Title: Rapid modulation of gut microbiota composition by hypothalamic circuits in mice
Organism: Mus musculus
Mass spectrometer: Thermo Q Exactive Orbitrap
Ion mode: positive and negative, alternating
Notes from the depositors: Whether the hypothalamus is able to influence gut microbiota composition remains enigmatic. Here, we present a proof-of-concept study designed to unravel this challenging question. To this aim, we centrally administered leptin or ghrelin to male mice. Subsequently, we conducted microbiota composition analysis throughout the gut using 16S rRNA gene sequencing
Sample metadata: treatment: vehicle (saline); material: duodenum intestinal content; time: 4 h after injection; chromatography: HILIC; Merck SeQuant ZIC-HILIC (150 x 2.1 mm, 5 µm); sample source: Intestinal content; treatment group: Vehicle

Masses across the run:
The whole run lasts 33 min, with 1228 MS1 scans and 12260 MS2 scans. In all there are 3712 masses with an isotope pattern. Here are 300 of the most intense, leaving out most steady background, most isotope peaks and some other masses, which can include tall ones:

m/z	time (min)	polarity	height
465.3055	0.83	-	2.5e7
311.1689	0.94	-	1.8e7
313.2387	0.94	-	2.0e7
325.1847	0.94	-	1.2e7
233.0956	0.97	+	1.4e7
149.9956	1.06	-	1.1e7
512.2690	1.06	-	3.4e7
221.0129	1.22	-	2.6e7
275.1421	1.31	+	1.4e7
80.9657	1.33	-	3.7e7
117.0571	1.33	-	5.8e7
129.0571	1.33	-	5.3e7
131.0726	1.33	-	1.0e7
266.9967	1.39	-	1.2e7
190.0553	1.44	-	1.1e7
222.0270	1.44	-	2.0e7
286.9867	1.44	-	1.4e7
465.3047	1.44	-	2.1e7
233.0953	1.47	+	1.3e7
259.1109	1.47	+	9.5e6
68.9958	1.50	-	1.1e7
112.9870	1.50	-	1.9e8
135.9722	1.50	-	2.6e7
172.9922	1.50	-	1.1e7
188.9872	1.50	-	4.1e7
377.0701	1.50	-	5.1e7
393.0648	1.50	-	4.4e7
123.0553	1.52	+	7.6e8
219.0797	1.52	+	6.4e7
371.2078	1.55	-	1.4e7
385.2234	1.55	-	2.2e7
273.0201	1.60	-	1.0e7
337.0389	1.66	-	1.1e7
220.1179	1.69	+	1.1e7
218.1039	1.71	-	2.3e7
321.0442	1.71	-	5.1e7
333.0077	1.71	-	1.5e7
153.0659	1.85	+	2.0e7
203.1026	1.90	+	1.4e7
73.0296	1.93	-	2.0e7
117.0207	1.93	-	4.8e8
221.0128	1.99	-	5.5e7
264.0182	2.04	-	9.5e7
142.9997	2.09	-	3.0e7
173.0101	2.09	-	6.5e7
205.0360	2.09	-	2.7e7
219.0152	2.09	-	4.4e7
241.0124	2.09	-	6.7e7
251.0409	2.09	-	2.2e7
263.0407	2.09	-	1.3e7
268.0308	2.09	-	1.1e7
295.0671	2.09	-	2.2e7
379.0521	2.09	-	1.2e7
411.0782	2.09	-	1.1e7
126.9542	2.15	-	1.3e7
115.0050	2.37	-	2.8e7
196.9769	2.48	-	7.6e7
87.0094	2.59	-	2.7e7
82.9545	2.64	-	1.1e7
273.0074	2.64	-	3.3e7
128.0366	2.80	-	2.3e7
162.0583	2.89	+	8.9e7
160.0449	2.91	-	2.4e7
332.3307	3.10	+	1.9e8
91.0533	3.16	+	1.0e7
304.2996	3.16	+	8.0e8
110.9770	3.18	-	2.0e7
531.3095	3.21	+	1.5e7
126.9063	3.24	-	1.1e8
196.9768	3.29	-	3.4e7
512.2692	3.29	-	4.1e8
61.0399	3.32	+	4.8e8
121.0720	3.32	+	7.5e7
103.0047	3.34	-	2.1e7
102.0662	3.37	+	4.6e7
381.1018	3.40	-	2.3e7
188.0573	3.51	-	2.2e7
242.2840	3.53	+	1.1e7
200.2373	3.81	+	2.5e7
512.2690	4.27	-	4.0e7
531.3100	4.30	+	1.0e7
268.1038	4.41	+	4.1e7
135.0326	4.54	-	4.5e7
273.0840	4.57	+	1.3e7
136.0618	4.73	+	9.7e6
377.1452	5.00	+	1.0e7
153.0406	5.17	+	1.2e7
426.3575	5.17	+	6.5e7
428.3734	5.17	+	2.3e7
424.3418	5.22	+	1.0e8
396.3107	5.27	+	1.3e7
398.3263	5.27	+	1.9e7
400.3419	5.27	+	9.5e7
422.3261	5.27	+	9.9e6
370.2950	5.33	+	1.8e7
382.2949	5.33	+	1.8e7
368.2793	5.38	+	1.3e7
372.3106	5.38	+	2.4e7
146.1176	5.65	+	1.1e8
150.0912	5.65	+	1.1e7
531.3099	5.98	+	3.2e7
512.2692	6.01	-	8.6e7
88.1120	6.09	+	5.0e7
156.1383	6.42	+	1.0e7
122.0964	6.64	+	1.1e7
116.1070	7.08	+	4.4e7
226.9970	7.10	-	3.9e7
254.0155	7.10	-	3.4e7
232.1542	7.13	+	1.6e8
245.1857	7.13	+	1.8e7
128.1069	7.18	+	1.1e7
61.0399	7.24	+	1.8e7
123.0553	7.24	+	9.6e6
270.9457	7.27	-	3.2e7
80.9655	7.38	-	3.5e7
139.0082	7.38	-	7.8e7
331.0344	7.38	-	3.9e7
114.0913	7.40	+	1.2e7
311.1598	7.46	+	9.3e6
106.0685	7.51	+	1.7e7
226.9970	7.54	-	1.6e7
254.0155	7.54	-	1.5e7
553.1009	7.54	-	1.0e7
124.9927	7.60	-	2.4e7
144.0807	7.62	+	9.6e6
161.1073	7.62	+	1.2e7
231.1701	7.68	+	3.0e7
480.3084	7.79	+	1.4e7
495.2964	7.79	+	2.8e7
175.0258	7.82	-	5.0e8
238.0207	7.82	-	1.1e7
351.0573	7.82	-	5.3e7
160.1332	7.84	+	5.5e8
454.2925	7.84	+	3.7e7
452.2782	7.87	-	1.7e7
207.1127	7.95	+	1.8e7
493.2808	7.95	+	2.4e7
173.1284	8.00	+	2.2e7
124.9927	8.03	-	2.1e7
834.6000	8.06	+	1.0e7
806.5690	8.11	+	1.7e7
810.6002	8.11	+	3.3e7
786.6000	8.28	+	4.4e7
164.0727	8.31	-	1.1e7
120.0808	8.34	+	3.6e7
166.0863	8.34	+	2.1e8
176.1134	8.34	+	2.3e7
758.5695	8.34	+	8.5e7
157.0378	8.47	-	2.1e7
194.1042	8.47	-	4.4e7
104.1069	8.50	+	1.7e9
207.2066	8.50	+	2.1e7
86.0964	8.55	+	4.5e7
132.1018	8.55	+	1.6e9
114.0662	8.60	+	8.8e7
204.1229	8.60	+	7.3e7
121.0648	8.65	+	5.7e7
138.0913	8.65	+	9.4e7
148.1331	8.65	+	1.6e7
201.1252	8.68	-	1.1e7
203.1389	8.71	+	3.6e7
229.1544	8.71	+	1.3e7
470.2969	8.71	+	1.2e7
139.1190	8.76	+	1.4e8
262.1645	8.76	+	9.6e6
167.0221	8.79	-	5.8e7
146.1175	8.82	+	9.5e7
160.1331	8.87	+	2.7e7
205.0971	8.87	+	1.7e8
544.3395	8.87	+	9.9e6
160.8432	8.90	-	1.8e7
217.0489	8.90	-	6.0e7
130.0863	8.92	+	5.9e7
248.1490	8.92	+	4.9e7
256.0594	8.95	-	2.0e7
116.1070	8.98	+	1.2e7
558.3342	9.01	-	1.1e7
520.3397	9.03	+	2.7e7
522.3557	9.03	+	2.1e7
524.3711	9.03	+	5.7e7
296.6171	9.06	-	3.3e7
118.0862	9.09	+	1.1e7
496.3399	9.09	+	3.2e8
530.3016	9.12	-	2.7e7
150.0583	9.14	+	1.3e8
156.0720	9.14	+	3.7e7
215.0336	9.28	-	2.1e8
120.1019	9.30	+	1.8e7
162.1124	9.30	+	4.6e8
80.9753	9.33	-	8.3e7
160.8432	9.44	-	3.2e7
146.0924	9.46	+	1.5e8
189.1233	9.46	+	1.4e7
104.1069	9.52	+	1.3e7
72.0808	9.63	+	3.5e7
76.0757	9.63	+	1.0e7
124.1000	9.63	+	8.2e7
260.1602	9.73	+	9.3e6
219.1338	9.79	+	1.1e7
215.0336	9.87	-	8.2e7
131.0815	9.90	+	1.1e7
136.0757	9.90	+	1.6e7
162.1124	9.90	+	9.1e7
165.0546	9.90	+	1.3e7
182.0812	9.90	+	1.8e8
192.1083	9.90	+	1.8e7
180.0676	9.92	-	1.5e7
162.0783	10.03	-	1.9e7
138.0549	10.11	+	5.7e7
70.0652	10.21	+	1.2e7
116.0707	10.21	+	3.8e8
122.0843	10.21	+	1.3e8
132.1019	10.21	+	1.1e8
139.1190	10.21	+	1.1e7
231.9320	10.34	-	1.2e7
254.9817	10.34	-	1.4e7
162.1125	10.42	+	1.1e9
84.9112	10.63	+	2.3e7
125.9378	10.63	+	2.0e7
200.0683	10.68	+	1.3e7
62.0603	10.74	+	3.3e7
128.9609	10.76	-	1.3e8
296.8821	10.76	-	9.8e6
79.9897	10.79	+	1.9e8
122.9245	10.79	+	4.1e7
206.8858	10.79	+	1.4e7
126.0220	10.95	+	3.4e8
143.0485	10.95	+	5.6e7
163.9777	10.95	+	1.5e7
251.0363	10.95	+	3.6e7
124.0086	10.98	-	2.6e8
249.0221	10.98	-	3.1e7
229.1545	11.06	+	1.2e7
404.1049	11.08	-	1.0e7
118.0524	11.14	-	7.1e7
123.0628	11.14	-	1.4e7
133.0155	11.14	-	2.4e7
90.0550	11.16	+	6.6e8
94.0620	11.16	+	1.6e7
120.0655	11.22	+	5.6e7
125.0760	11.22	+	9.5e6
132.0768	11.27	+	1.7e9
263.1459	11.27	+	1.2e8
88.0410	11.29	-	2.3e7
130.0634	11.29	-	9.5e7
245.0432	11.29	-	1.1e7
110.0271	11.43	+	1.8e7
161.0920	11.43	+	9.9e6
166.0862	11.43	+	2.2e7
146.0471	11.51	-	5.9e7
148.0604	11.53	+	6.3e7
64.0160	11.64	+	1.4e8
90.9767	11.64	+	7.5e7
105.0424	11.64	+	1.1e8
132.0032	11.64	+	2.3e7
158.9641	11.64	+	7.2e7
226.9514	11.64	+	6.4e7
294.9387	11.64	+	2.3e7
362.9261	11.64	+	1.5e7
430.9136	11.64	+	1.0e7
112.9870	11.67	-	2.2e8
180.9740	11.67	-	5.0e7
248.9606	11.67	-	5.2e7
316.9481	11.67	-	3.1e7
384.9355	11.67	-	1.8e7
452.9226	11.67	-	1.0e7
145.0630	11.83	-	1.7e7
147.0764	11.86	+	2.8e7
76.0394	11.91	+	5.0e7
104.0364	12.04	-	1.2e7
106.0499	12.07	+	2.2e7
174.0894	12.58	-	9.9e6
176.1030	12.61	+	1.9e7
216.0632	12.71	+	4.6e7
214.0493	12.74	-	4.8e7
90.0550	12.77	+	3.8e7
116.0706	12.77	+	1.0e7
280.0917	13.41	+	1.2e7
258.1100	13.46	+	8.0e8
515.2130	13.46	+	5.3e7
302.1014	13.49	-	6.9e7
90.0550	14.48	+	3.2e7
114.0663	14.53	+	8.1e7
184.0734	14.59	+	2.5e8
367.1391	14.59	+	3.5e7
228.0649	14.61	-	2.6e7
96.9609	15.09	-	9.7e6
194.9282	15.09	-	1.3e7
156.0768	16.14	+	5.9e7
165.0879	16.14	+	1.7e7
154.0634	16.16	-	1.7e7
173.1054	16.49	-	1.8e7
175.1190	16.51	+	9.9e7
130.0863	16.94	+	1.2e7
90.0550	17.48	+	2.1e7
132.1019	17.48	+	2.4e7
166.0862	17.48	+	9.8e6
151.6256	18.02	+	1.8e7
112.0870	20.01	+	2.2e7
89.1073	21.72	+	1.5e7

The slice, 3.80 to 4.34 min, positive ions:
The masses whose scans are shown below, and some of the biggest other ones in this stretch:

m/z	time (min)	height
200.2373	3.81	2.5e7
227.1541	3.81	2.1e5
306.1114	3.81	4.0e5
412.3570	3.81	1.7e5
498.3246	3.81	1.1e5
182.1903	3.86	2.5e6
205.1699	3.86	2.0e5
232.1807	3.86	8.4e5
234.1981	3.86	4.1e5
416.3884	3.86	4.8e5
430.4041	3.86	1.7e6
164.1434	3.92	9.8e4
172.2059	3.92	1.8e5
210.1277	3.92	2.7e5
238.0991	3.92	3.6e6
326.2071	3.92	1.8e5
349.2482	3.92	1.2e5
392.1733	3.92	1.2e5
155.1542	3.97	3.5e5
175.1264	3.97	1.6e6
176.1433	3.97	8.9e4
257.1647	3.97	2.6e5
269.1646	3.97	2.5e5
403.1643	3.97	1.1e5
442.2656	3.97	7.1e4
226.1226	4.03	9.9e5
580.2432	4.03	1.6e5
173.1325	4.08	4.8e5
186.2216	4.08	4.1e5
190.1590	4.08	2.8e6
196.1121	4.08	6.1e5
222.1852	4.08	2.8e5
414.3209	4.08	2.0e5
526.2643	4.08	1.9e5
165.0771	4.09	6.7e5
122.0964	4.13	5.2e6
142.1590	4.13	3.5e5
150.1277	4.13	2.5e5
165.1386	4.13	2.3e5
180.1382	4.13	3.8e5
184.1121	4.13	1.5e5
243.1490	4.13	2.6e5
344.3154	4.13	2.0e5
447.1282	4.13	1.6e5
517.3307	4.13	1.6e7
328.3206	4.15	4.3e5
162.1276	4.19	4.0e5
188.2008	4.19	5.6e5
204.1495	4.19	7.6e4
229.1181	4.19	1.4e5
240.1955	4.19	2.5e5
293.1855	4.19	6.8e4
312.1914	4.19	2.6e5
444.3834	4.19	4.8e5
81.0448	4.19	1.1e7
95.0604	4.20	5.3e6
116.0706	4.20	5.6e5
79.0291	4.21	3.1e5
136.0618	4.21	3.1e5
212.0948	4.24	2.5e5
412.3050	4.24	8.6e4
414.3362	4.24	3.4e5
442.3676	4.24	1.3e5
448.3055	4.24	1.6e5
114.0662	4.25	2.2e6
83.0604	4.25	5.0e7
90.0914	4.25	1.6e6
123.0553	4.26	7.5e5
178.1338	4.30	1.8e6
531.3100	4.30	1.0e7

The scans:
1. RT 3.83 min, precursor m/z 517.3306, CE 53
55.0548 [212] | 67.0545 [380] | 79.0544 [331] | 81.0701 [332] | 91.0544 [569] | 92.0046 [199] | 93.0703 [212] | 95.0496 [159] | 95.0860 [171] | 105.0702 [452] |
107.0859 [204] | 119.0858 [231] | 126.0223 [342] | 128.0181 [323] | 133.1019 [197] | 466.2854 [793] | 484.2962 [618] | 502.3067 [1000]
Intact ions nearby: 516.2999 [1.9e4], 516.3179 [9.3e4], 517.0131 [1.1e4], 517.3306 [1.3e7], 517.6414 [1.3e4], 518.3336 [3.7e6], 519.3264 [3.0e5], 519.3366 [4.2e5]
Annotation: Likely formula C26H45NO6S ([M+NH4]+, ion C26H49N2O6S+). Confidence 0.74.
Candidates for C26H45NO6S [M+NH4]+, with the chance of each:
  Taurodeoxycholic acid, CC(CCC(=O)NCCS(=O)(=O)O)C1CCC2C3CCC4CC(O)CCC4(C)C3CC(O)C12C, p=0.11
  none of these, p=0.89
Assigned peaks:
  m/z 55.0548 C4H7+
  m/z 67.0545 C5H7+
  m/z 79.0544 C6H7+
  m/z 81.0701 C6H9+
  m/z 91.0544 C7H7+
  m/z 93.0703 C7H9+
  m/z 95.0496 C6H7O+
  m/z 95.0860 C7H11+
  m/z 105.0702 C8H9+
  m/z 107.0859 C8H11+
  m/z 119.0858 C9H11+
  m/z 126.0223 C2H8NO3S+
  m/z 133.1019 C10H13+
  m/z 466.2854 C25H42N2O4S+•
  m/z 484.2962 C25H44N2O5S+•
  m/z 502.3067 C25H46N2O6S+•

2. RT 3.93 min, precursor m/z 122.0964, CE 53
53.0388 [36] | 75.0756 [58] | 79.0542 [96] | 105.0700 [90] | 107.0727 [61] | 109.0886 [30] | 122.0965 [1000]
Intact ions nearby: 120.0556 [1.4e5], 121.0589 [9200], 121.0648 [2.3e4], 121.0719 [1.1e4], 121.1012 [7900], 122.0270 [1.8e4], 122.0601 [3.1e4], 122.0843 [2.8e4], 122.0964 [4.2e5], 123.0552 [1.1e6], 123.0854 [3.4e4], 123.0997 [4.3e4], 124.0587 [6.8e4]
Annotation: Likely formula C8H11N ([M+H]+, ion C8H12N+). Confidence 0.97.
Candidates for C8H11N [M+H]+, with the chance of each:
  2,6-Xylidine, Cc1cccc(C)c1N, p=0.14
  2,3-Xylidine, Cc1cccc(N)c1C, p=0.09
  2,5-Xylidine, Cc1ccc(C)c(N)c1, p=0.09
  3,4-Dimethylaniline, Cc1ccc(N)cc1C, p=0.06
  2,4-Dimethylaniline, Cc1ccc(N)c(C)c1, p=0.06
  none of these, p=0.56
Assigned peaks:
  m/z 53.0388 C4H5+ (C4H7N lost)
  m/z 79.0542 C6H7+ (C2H5N lost)
  m/z 105.0700 C8H9+ (NH3 lost)
  m/z 107.0727 C7H9N+•
  m/z 122.0965 C8H12N+ precursor

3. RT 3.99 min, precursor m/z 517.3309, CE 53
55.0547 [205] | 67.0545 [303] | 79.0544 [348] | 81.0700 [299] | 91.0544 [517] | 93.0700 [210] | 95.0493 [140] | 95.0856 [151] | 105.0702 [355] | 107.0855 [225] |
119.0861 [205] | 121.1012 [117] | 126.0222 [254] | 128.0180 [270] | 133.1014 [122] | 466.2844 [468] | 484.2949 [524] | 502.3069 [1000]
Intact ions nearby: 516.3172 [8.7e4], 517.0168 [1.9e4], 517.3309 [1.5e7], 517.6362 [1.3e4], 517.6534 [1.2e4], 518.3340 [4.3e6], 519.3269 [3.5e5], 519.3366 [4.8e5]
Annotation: Likely formula C26H45NO6S ([M+NH4]+, ion C26H49N2O6S+). Confidence 0.74.
Candidates for C26H45NO6S [M+NH4]+, with the chance of each:
  Taurodeoxycholic acid, CC(CCC(=O)NCCS(=O)(=O)O)C1CCC2C3CCC4CC(O)CCC4(C)C3CC(O)C12C, p=0.11
  none of these, p=0.89
Assigned peaks:
  m/z 55.0547 C4H7+
  m/z 67.0545 C5H7+
  m/z 79.0544 C6H7+
  m/z 81.0700 C6H9+
  m/z 91.0544 C7H7+
  m/z 93.0700 C7H9+
  m/z 95.0493 C6H7O+
  m/z 95.0856 C7H11+
  m/z 105.0702 C8H9+
  m/z 107.0855 C8H11+
  m/z 119.0861 C9H11+
  m/z 121.1012 C9H13+
  m/z 126.0222 C2H8NO3S+
  m/z 133.1014 C10H13+
  m/z 502.3069 C25H46N2O6S+•

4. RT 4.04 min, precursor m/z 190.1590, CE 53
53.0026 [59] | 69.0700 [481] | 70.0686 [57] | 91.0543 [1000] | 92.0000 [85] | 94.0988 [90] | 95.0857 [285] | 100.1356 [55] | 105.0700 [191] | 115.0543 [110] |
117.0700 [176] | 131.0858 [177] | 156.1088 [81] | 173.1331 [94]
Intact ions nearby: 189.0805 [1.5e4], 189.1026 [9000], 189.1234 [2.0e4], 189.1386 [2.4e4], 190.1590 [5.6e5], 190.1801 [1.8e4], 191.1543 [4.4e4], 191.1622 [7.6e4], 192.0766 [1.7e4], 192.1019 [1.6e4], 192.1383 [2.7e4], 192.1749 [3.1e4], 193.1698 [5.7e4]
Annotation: The ion is C13H20N+. Confidence 1.00.
Assigned peaks:
  m/z 69.0700 C5H9+
  m/z 91.0543 C7H7+ (C6H13N lost)
  m/z 95.0857 C7H11+ (C6H9N lost)
  m/z 105.0700 C8H9+ (C5H11N lost)
  m/z 117.0700 C9H9+ (C4H11N lost)
  m/z 131.0858 C10H11+ (C3H9N lost)
  m/z 173.1331 C13H17+ (NH3 lost)

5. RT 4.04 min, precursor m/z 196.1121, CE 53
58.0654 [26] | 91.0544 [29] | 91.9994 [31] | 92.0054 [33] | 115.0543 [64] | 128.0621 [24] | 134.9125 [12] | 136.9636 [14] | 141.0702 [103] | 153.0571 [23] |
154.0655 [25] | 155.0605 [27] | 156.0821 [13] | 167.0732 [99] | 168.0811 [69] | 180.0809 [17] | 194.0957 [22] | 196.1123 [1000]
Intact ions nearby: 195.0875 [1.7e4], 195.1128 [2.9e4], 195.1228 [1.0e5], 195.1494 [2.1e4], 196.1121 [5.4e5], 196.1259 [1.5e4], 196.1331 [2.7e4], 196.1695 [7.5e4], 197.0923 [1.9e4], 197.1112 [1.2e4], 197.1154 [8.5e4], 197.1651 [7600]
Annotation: The ion is C14H14N+. Confidence 0.98.
Assigned peaks:
  m/z 58.0654 C3H8N+
  m/z 91.0544 C7H7+
  m/z 115.0543 C9H7+ (C5H7N lost)
  m/z 128.0621 C10H8+•
  m/z 141.0702 C11H9+ (C3H5N lost)
  m/z 153.0571 C11H7N+•
  m/z 154.0655 C11H8N+ (C3H6 lost)
  m/z 167.0732 C12H9N+•
  m/z 168.0811 C12H10N+ (C2H4 lost)
  m/z 180.0809 C13H10N+ (CH4 lost)
  m/z 196.1123 C14H14N+ precursor

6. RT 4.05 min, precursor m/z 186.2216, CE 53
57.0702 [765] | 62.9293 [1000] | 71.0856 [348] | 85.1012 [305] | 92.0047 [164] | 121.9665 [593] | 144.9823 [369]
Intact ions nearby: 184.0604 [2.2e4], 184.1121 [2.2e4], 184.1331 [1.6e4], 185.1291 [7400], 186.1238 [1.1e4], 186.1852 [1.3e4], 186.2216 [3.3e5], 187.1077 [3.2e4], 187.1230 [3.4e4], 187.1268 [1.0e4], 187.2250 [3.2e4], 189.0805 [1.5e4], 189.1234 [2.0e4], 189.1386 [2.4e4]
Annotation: The ion is C12H28N+. Some main peaks are unassigned, so the spectrum may be mixed.

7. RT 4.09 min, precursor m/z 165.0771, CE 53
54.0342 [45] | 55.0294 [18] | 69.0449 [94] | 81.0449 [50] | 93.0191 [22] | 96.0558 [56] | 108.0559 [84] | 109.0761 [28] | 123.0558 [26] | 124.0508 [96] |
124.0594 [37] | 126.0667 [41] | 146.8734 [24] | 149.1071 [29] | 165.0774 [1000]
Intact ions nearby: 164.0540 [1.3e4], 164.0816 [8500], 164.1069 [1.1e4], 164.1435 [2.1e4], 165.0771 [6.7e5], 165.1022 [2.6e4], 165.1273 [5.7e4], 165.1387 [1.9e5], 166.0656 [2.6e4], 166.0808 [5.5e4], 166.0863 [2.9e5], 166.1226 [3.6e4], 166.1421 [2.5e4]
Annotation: The ion is C7H9N4O+. Confidence 1.00.
Assigned peaks:
  m/z 54.0342 C3H4N+
  m/z 55.0294 C2H3N2+
  m/z 69.0449 C3H5N2+ (C4H4N2O lost)
  m/z 81.0449 C4H5N2+ (C3H4N2O lost)
  m/z 96.0558 C4H6N3+ (C3H3NO lost)
  m/z 108.0559 C5H6N3+ (C2H3NO lost)
  m/z 109.0761 C6H9N2+ (CN2O lost)
  m/z 123.0558 C6H7N2O+ (CH2N2 lost)
  m/z 124.0508 C5H6N3O+ (C2H3N lost)
  m/z 126.0667 C5H8N3O+ (C2HN lost)
  m/z 165.0774 C7H9N4O+ precursor

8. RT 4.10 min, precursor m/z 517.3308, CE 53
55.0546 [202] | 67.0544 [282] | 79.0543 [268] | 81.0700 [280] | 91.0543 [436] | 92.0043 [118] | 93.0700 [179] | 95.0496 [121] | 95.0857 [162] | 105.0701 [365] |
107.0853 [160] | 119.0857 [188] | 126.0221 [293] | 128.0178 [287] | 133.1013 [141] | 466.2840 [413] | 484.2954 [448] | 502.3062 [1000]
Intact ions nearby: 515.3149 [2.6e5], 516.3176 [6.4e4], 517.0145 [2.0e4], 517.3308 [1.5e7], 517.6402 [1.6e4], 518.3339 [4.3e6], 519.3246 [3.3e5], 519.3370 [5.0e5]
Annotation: Likely formula C26H45NO6S ([M+NH4]+, ion C26H49N2O6S+). Confidence 0.73.
Candidates for C26H45NO6S [M+NH4]+, with the chance of each:
  Taurodeoxycholic acid, CC(CCC(=O)NCCS(=O)(=O)O)C1CCC2C3CCC4CC(O)CCC4(C)C3CC(O)C12C, p=0.11
  none of these, p=0.89
Assigned peaks:
  m/z 55.0546 C4H7+
  m/z 67.0544 C5H7+
  m/z 79.0543 C6H7+
  m/z 81.0700 C6H9+
  m/z 91.0543 C7H7+
  m/z 93.0700 C7H9+
  m/z 95.0496 C6H7O+
  m/z 95.0857 C7H11+
  m/z 105.0701 C8H9+
  m/z 107.0853 C8H11+
  m/z 119.0857 C9H11+
  m/z 126.0221 C2H8NO3S+
  m/z 133.1013 C10H13+
  m/z 502.3062 C25H46N2O6S+•

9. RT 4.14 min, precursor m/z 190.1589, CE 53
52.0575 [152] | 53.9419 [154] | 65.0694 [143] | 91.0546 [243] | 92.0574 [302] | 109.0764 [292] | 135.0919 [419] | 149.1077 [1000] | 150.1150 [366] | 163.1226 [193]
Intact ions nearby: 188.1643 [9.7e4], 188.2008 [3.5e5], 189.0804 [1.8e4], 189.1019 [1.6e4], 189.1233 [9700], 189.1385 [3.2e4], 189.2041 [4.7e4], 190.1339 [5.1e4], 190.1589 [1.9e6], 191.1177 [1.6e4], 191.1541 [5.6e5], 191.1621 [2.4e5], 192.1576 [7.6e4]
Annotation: The ion is C13H20N+. A better scan would help confirm this. Some main peaks are unassigned, so the spectrum may be mixed.

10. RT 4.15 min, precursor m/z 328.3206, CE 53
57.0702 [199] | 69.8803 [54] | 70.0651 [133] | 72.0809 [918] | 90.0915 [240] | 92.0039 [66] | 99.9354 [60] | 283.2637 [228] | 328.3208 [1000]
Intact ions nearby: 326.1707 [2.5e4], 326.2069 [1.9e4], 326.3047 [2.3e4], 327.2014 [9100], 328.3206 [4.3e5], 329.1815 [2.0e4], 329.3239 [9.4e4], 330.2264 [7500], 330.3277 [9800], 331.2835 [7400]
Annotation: Likely formula C20H41NO2 ([M+H]+, ion C20H42NO2+). Confidence 0.98.
Candidates for C20H41NO2 [M+H]+, with the chance of each:
  2-(dimethylamino)ethyl hexadecanoate, CCCCCCCCCCCCCCCC(=O)OCCN(C)C, p=0.16
  1-(dimethylamino)ethyl hexadecanoate, CCCCCCCCCCCCCCCC(=O)OC(C)N(C)C, p=0.09
  none of these, p=0.75
Assigned peaks:
  m/z 57.0702 C4H9+
  m/z 70.0651 C4H8N+
  m/z 72.0809 C4H10N+
  m/z 90.0915 C4H12NO+
  m/z 283.2637 C18H35O2+ (C2H7N lost)
  m/z 328.3208 C20H42NO2+ precursor

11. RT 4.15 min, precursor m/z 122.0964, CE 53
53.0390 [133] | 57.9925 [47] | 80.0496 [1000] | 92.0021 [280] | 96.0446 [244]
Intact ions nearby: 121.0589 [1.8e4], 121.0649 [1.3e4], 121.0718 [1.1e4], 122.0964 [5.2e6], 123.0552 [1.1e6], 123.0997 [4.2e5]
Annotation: The ion is C8H12N+. Confidence 0.98.
Assigned peaks:
  m/z 53.0390 C4H5+ (C4H7N lost)
  m/z 80.0496 C5H6N+ (C3H6 lost)

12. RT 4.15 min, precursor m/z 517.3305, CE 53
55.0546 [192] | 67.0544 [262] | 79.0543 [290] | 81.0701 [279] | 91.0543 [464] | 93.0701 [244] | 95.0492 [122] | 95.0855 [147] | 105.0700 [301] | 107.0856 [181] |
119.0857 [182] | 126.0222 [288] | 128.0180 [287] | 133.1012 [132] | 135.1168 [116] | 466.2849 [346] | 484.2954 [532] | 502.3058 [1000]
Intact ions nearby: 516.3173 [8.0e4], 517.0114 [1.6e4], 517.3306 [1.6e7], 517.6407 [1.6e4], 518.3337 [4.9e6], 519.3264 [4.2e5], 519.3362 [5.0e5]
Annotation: Best ion formula, uncertain: C26H49N2O6S+. Confidence 0.88.
Assigned peaks:
  m/z 55.0546 C4H7+
  m/z 67.0544 C5H7+
  m/z 79.0543 C6H7+
  m/z 81.0701 C6H9+
  m/z 91.0543 C7H7+
  m/z 93.0701 C7H9+
  m/z 95.0492 C6H7O+
  m/z 95.0855 C7H11+
  m/z 105.0700 C8H9+
  m/z 107.0856 C8H11+
  m/z 119.0857 C9H11+
  m/z 126.0222 C2H8NO3S+
  m/z 133.1012 C10H13+
  m/z 135.1168 C10H15+

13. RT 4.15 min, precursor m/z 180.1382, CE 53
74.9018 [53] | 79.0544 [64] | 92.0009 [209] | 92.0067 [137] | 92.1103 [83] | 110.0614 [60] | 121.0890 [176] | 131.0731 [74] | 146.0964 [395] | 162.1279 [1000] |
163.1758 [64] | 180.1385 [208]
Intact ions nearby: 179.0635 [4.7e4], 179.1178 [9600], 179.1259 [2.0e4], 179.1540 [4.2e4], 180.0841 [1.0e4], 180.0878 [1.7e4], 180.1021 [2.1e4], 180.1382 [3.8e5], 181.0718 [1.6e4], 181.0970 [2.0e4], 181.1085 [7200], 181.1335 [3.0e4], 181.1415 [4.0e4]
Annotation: The ion is C11H18NO+. Confidence 1.00.
Assigned peaks:
  m/z 79.0544 C6H7+
  m/z 121.0890 C8H11N+•
  m/z 146.0964 C10H12N+
  m/z 162.1279 C11H16N+ (H2O lost)
  m/z 180.1385 C11H18NO+ precursor

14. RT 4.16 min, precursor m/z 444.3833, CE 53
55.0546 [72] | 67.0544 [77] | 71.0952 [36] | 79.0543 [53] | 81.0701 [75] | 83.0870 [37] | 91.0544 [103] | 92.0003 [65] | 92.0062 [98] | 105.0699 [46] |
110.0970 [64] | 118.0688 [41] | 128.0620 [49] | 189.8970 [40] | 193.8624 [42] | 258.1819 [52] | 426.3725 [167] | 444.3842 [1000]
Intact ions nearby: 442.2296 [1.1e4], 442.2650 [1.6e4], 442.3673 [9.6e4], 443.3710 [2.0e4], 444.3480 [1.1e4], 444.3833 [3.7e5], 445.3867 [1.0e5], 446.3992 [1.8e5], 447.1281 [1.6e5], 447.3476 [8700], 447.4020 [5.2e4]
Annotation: Best ion formula, uncertain: C29H50NO2+. A better scan would help confirm this. Confidence 0.89.
Assigned peaks:
  m/z 55.0546 C4H7+
  m/z 67.0544 C5H7+
  m/z 79.0543 C6H7+
  m/z 81.0701 C6H9+
  m/z 91.0544 C7H7+
  m/z 105.0699 C8H9+
  m/z 110.0970 C7H12N+
  m/z 128.0620 C10H8+•
  m/z 426.3725 C29H48NO+ (H2O lost)
  m/z 444.3842 C29H50NO2+ precursor

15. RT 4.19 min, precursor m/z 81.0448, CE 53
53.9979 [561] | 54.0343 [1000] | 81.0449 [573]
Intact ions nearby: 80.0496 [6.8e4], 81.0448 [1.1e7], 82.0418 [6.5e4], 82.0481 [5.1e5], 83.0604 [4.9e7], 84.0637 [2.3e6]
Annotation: Likely formula C4H4N2 ([M+H]+, ion C4H5N2+). Confidence 0.88.
Candidates for C4H4N2 [M+H]+, with the chance of each:
  Pyrimidine, c1cncnc1, p=0.29
  Pyridazine, c1ccnnc1, p=0.07
  Pyrazine, c1cnccn1, p=0.07
  none of these, p=0.57
Assigned peaks:
  m/z 54.0343 C3H4N+ (HCN lost)
  m/z 81.0449 C4H5N2+ precursor

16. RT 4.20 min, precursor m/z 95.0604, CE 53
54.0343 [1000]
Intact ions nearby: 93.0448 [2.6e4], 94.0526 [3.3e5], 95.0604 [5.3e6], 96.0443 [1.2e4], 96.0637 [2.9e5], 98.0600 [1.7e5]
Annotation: The ion is C5H7N2+. May be an in-source fragment. Confidence 0.96.
Assigned peaks:
  m/z 54.0343 C3H4N+ (C2H3N lost)

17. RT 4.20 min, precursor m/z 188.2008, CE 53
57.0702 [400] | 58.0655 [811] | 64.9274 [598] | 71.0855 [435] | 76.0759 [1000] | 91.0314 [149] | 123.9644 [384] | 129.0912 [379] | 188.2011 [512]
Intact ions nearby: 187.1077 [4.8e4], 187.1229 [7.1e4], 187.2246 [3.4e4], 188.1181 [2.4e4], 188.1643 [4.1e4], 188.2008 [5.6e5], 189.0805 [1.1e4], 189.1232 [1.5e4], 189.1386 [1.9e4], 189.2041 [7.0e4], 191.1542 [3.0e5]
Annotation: Likely formula C11H25NO ([M+H]+, ion C11H26NO+). Confidence 0.97.
Candidates for C11H25NO [M+H]+, with the chance of each:
  CCCCC(CC)COCCCN, p=0.51
  3-(octan-3-ylamino)propan-1-ol, CCCCCC(CC)NCCCO, p=0.07
  CCCCCC(CC)NCC(C)O (in silico), p=0.06
  none of these, p=0.36
Assigned peaks:
  m/z 57.0702 C4H9+
  m/z 58.0655 C3H8N+
  m/z 71.0855 C5H11+
  m/z 76.0759 C3H10NO+
  m/z 188.2011 C11H26NO+ precursor

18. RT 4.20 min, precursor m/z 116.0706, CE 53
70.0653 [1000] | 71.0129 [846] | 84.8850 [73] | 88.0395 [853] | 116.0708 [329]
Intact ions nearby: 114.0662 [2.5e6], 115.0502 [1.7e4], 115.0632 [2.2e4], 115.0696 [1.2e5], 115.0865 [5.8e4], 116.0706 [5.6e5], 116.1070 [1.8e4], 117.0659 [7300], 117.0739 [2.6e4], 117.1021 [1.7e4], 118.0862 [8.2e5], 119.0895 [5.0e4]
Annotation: Likely formula C5H9NO2 ([M+H]+, ion C5H10NO2+). Confidence 0.97.
Assigned peaks:
  m/z 70.0653 C4H8N+ (CH2O2 lost)
  m/z 71.0129 C3H3O2+ (C2H7N lost)
  m/z 88.0395 C3H6NO2+ (C2H4 lost)
  m/z 116.0708 C5H10NO2+ precursor

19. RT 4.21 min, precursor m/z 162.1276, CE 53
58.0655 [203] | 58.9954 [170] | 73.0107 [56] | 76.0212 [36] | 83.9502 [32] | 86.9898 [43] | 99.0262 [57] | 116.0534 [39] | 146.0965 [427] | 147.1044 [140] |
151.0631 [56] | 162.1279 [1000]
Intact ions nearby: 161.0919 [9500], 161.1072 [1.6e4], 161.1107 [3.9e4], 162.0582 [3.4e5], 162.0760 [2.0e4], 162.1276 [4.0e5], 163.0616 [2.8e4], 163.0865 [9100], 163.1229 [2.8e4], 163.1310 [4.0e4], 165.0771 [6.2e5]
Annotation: Elutes with scan 13, whose fragments include this mass, so it may be a piece formed before the scan. Without that clue: The ion is C11H16N+. Confidence 0.96.
Assigned peaks:
  m/z 58.0655 C3H8N+
  m/z 146.0965 C10H12N+ (CH4 lost)
  m/z 147.1044 C10H13N+•
  m/z 162.1279 C11H16N+ precursor

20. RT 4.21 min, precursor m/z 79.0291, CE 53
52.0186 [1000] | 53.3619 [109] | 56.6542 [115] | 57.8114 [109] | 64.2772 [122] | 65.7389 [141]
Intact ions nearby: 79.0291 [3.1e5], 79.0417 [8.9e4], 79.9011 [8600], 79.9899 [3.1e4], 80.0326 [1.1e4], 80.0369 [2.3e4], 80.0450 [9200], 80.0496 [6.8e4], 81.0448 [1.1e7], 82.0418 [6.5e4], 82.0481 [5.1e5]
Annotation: Likely formula C4H2N2 ([M+H]+, ion C4H3N2+). A better scan would help confirm this. Confidence 0.78.
Assigned peaks:
  m/z 52.0186 C3H2N+ (HCN lost)

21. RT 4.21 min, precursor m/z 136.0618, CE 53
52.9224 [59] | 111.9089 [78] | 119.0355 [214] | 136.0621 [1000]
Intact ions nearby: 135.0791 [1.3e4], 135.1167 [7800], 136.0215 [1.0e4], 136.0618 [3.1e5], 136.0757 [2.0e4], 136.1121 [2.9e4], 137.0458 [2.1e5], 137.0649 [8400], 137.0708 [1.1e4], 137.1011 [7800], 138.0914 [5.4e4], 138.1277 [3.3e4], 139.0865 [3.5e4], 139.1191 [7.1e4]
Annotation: The ion is C5H6N5+. May be an in-source fragment. Confidence 1.00.
Assigned peaks:
  m/z 119.0355 C5H3N4+ (NH3 lost)
  m/z 136.0621 C5H6N5+ precursor

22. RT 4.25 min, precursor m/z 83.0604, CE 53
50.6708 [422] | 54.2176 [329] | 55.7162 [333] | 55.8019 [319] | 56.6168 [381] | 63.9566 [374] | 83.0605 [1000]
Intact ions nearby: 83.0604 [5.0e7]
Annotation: The ion is C4H7N2+. A better scan would help confirm this. Some main peaks are unassigned, so the spectrum may be mixed.

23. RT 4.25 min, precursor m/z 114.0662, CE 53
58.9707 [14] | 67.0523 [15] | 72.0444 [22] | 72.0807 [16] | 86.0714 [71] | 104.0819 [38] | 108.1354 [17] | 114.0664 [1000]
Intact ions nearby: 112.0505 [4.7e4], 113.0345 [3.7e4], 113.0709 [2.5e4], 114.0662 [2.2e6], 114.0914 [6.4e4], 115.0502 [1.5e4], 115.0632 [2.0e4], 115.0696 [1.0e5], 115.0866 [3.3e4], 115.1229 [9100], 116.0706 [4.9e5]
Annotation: The ion is C4H8N3O+. A better scan would help confirm this.

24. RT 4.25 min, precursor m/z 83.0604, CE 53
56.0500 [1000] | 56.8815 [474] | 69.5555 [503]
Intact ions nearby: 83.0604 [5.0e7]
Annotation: Likely formula C4H6N2 ([M+H]+, ion C4H7N2+). A better scan would help confirm this. Confidence 0.86.
Candidates for C4H6N2 [M+H]+, with the chance of each:
  Fomepizole, Cc1cn[nH]c1, p=0.24
  1H-pyrrol-2-amine, Nc1ccc[nH]1, p=0.03
  4-methylimidazole, Cc1cnc[nH]1, p=0.03
  none of these, p=0.70
Assigned peaks:
  m/z 56.0500 C3H6N+ (HCN lost)

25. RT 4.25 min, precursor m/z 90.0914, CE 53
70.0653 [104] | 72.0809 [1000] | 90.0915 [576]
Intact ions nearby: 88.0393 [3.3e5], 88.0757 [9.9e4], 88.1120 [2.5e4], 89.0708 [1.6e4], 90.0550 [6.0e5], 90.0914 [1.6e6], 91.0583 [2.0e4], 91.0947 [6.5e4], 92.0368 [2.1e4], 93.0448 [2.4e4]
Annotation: [M+H]+ of C4H11NO, probably Dimethylethanolamine, CN(C)CCO. Confidence 0.77.
Candidates for C4H11NO [M+H]+, with the chance of each:
  Dimethylethanolamine, CN(C)CCO, p=0.77
  none of these, p=0.23
Assigned peaks:
  m/z 72.0809 C4H10N+ (H2O lost)
  m/z 90.0915 C4H12NO+ precursor

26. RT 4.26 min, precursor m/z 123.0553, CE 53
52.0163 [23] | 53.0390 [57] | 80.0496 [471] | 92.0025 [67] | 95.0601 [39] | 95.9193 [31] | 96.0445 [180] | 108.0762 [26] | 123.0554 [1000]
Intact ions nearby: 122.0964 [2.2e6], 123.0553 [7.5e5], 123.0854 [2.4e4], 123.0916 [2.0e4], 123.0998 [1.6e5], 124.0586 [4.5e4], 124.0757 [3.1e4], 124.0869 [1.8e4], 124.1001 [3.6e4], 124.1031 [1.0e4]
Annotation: [M+H]+ of C6H6N2O, probably Nicotinamide, NC(=O)c1cccnc1. Confidence 0.89. Likely class: Pyridines and derivatives.
Candidates for C6H6N2O [M+H]+, with the chance of each:
  Nicotinamide, NC(=O)c1cccnc1, p=0.89
  Isonicotinamide, NC(=O)c1ccncc1, p=0.04
  none of these, p=0.07
Assigned peaks:
  m/z 53.0390 C4H5+ (C2H2N2O lost)
  m/z 80.0496 C5H6N+ (HNCO lost)
  m/z 95.0601 C5H7N2+ (CO lost)
  m/z 96.0445 C5H6NO+ (HCN lost)
  m/z 123.0554 C6H7N2O+ precursor

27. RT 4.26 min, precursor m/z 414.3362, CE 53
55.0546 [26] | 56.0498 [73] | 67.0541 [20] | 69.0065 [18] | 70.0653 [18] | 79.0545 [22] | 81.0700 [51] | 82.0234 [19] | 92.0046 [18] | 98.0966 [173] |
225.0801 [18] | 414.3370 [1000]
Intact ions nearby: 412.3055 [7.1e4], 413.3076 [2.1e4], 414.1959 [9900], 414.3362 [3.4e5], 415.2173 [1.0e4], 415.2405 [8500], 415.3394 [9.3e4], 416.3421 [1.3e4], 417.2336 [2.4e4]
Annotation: Likely formula C27H43NO2 ([M+H]+, ion C27H44NO2+). Confidence 0.79.
Candidates for C27H43NO2 [M+H]+, with the chance of each:
  Ebeiedinone, CC1CCC2C(C)C3CCC4C(CC5C4CC(=O)C4CC(O)CCC45C)C3CN2C1, p=0.46
  none of these, p=0.54
Assigned peaks:
  m/z 55.0546 C4H7+
  m/z 56.0498 C3H6N+
  m/z 67.0541 C5H7+
  m/z 70.0653 C4H8N+
  m/z 79.0545 C6H7+
  m/z 81.0700 C6H9+
  m/z 98.0966 C6H12N+
  m/z 414.3370 C27H44NO2+ precursor

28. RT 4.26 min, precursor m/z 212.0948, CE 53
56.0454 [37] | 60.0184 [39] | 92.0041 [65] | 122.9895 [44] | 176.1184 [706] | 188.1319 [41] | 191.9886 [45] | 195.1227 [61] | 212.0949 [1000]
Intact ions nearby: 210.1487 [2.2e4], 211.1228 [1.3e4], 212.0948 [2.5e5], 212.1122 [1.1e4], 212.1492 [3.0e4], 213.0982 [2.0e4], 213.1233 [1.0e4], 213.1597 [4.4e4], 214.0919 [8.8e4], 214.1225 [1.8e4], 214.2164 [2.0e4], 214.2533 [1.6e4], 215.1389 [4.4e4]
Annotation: Best ion formula, uncertain: C7H18NO4S+. A better scan would help confirm this.

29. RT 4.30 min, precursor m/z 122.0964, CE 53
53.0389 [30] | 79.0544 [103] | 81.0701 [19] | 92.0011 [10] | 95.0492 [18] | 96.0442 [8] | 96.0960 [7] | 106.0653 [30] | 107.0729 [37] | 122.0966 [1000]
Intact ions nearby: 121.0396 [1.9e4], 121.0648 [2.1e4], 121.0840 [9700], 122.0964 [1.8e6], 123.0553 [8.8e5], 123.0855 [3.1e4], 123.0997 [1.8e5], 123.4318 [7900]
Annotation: The ion is C8H12N+. Confidence 1.00.
Assigned peaks:
  m/z 53.0389 C4H5+ (C4H7N lost)
  m/z 79.0544 C6H7+ (C2H5N lost)
  m/z 81.0701 C6H9+ (C2H3N lost)
  m/z 106.0653 C7H8N+ (CH4 lost)
  m/z 107.0729 C7H9N+•
  m/z 122.0966 C8H12N+ precursor

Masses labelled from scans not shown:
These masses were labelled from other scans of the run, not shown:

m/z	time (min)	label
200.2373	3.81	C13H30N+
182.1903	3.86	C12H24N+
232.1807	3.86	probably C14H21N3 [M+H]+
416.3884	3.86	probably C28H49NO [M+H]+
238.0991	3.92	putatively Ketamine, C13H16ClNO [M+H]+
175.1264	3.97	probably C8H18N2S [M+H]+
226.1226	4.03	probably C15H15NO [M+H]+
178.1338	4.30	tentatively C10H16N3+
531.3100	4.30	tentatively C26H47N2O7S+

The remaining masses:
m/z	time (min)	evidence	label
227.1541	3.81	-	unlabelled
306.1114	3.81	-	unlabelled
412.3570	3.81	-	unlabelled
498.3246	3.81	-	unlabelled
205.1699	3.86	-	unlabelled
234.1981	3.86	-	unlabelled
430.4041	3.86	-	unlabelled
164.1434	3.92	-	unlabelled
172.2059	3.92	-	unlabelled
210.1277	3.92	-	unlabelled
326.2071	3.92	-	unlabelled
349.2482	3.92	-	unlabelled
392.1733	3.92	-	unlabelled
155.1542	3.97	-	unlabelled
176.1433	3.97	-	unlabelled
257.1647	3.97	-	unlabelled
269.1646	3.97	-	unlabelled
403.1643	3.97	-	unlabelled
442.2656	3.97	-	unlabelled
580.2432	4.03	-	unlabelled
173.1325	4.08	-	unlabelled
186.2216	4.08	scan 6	probably C12H28N+ (the spectrum may be mixed)
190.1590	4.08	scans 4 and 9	C13H20N+
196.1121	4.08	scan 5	C14H14N+
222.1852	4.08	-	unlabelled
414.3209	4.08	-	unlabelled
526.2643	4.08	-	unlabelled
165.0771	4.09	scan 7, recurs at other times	C7H9N4O+ (perhaps background, or a peak's tail)
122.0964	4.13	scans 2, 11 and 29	probably C8H11N [M+H]+
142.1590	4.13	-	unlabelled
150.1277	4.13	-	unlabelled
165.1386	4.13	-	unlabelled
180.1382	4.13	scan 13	C11H18NO+
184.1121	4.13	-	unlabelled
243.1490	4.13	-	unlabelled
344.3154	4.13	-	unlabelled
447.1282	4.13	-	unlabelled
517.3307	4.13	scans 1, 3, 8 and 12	probably C26H45NO6S [M+NH4]+
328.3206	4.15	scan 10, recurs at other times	probably C20H41NO2 [M+H]+ (perhaps background, or a peak's tail)
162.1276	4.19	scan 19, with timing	C11H16N+, probably an in-source fragment of the molecule that gives 180.1382 (C11H18NO+)
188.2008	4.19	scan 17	probably C11H25NO [M+H]+
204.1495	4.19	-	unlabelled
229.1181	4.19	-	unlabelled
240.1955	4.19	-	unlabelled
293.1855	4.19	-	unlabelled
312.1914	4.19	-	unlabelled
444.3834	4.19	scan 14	tentatively C29H50NO2+
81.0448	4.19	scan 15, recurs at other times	probably C4H4N2 [M+H]+ (perhaps background, or a peak's tail)
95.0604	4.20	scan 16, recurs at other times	C5H7N2+ (perhaps background, or a peak's tail)
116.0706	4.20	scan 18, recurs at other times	probably C5H9NO2 [M+H]+ (perhaps background, or a peak's tail)
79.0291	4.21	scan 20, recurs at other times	probably C4H2N2 [M+H]+ (perhaps background, or a peak's tail)
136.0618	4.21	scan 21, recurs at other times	C5H6N5+ (perhaps background, or a peak's tail)
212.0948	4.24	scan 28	tentatively C7H18NO4S+
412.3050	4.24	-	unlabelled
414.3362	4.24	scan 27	probably C27H43NO2 [M+H]+
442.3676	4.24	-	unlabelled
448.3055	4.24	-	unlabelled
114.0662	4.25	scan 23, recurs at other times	probably C4H8N3O+ (perhaps background, or a peak's tail)
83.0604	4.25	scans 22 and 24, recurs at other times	probably C4H6N2 [M+H]+ (perhaps background, or a peak's tail)
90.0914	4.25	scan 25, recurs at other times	likely Dimethylethanolamine, C4H11NO [M+H]+ (perhaps background, or a peak's tail)
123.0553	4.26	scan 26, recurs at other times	likely Nicotinamide, C6H6N2O [M+H]+ (perhaps background, or a peak's tail)